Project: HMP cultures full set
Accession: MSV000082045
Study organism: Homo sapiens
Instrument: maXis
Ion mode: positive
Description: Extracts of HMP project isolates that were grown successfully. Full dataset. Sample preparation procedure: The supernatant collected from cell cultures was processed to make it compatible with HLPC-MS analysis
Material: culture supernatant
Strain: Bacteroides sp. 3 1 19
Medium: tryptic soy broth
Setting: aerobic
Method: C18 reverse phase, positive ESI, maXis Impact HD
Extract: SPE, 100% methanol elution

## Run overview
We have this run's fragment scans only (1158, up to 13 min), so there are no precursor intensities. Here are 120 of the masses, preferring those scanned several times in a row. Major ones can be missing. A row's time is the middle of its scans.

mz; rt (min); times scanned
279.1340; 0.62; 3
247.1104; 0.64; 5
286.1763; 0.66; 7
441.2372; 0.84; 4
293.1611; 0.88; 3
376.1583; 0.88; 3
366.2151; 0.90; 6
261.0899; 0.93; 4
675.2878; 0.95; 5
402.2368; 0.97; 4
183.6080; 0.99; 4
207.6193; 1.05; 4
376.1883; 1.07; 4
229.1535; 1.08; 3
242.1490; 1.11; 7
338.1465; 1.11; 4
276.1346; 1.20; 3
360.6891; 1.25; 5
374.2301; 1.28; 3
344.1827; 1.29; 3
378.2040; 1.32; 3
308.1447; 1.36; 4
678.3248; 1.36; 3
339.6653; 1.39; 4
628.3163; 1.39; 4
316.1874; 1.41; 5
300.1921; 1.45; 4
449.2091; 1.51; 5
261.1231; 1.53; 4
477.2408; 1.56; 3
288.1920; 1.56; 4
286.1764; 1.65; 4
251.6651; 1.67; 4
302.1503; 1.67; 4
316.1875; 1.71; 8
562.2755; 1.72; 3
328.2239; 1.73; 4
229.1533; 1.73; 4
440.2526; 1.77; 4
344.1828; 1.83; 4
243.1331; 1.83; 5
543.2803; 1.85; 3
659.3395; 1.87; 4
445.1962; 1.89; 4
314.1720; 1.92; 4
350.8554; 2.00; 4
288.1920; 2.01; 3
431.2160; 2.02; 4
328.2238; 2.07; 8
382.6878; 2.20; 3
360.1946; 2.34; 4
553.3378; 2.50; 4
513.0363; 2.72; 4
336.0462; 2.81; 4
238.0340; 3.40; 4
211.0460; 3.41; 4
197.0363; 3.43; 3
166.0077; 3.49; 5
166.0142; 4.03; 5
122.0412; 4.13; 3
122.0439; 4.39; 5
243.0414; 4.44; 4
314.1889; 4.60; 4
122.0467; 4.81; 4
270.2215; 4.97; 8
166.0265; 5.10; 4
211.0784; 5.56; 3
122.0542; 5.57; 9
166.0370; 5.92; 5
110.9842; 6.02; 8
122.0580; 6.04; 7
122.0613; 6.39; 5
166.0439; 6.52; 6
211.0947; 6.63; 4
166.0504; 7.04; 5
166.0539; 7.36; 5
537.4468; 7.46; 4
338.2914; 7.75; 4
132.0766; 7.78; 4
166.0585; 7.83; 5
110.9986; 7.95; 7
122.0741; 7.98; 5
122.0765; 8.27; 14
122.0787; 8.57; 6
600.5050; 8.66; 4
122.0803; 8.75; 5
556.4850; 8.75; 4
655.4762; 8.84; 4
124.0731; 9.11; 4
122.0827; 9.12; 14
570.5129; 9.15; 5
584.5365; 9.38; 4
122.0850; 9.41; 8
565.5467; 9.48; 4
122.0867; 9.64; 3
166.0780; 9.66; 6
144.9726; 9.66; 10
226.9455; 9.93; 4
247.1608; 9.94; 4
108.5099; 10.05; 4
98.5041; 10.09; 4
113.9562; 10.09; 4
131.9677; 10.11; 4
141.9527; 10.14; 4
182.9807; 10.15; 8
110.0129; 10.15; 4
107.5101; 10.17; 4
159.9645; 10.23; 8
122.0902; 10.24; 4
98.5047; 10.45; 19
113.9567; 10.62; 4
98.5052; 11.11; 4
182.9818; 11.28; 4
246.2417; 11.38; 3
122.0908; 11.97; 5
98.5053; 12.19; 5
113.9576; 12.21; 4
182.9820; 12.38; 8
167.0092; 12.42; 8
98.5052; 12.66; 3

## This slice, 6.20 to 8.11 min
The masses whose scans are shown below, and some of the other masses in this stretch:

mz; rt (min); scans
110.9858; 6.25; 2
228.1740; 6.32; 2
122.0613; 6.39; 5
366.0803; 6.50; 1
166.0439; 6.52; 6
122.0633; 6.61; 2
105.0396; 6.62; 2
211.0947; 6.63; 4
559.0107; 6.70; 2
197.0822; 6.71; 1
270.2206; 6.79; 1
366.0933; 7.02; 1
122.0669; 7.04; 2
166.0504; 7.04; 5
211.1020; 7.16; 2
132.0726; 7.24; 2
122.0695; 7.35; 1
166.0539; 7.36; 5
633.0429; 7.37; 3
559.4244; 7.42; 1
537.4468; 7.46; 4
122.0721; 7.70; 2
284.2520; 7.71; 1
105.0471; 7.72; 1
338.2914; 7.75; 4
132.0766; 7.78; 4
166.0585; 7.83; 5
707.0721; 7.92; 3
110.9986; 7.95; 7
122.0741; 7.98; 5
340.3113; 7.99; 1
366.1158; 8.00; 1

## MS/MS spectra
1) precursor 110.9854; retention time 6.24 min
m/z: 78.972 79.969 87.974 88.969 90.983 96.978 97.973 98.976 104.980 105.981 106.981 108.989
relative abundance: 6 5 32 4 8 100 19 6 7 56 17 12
Reads as inorganic or metal-containing ion.

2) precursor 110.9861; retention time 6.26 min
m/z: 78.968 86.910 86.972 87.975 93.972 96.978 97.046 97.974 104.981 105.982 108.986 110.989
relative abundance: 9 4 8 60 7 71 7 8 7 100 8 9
Reads as inorganic or metal-containing ion.

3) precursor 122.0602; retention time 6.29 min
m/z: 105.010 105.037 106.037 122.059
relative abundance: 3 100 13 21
Ion formula C7H8NO+; adduct and structure open.

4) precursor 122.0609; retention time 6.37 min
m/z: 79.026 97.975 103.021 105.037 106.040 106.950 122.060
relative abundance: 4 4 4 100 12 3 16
Ion formula C7H8NO+; adduct and structure open.

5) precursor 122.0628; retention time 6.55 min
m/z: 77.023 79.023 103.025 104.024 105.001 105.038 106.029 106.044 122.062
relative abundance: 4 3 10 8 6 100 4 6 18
Tentative composition C4H12NOS+. This scan alone may not settle the call.

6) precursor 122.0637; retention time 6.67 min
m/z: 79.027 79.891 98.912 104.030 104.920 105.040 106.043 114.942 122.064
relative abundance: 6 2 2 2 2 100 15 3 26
Tentative composition C4H12NOS+. This scan alone may not settle the call.

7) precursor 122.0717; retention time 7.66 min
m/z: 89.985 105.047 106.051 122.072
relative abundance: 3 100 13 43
Tentative composition C6H8N3+. This scan alone may not settle the call.

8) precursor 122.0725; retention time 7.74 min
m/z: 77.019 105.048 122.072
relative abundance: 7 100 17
Tentative composition C5H13ClN+. This scan alone may not settle the call.

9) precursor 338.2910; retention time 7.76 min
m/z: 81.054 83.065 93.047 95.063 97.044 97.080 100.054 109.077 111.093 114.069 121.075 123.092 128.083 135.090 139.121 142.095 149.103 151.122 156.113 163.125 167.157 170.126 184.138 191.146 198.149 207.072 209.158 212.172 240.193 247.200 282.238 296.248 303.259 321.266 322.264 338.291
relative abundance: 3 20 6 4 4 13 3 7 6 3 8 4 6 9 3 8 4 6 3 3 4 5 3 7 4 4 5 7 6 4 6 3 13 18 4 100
By mass alone: 151.122 C9H15N2+, 123.092 C7H11N2+, 109.077 C6H9N2+.

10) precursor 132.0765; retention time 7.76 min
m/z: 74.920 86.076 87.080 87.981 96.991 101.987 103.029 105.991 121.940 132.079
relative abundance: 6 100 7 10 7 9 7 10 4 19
Tentative composition C4H10N3O2+. This scan alone may not settle the call. Much of the strong signal is not assigned to this ion.

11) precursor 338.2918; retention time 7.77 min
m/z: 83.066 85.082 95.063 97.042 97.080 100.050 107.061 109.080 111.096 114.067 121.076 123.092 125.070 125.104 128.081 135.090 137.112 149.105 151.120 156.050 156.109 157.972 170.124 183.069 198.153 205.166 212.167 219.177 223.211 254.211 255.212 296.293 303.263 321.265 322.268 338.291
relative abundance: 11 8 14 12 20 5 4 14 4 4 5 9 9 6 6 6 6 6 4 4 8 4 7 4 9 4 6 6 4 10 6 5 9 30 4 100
Mass differences fit NH3 to 321.265. By mass alone: 123.092 C7H11N2+, 100.050 C3H6N3O+.

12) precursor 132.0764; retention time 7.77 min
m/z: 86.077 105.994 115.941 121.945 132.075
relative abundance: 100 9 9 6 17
Tentative composition C4H10N3O2+. This scan alone may not settle the call. Much of the strong signal is not assigned to this ion.

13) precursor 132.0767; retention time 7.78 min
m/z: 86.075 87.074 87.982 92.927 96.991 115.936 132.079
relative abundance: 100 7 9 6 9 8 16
Ion C4H10N3O2+, likely [M+H]+ of C4H9N3O2; structure open.

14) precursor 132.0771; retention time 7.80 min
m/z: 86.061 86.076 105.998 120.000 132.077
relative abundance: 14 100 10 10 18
Tentative composition C4H10N3O2+. This scan alone may not settle the call. Much of the strong signal is not assigned to this ion.

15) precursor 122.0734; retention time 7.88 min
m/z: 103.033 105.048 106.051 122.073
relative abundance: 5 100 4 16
Tentative composition C3H12N3S+.
Fragment ions: m/z 105.048 C3H9N2S+; m/z 122.073 C3H12N3S+ precursor

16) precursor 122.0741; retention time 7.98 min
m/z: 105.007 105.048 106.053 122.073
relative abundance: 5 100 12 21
Ion C3H12N3S+, likely [M+H]+ of C3H11N3S; structure open.
Chance of each structure for C3H11N3S [M+H]+: CS(N)(N)N1CC1, p=0.07; CS(C)(N)C(=N)N, p=0.04; something else, p=0.89
Fragment ions: m/z 105.048 C3H9N2S+

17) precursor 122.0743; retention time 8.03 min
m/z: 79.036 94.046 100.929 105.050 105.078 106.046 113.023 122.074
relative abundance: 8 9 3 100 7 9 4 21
Tentative composition C3H12N3S+. This scan alone may not settle the call.

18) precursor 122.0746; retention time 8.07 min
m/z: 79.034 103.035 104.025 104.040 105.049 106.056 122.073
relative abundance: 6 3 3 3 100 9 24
Tentative composition C3H12N3S+. This scan alone may not settle the call.

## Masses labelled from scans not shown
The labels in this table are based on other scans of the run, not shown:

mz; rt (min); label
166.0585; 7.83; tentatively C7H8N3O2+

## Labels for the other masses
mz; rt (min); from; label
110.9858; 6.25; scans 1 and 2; probably an inorganic or metal-containing ion
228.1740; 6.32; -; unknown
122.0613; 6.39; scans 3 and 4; probably C7H8NO+
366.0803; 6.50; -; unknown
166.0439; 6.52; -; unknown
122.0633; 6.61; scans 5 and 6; tentatively C4H12NOS+
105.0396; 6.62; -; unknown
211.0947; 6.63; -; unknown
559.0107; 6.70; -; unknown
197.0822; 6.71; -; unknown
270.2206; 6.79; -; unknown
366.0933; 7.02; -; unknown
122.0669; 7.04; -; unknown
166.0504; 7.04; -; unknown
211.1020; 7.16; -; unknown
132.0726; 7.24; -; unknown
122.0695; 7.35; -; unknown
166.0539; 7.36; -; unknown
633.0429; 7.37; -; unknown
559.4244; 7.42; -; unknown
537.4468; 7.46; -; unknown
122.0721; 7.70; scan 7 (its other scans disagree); tentatively C6H8N3+
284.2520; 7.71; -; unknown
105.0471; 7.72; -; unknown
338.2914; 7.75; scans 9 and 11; unknown
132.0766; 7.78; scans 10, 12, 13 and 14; probably C4H9N3O2 [M+H]+
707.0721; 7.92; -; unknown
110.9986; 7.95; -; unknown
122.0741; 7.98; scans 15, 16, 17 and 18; probably C3H11N3S [M+H]+
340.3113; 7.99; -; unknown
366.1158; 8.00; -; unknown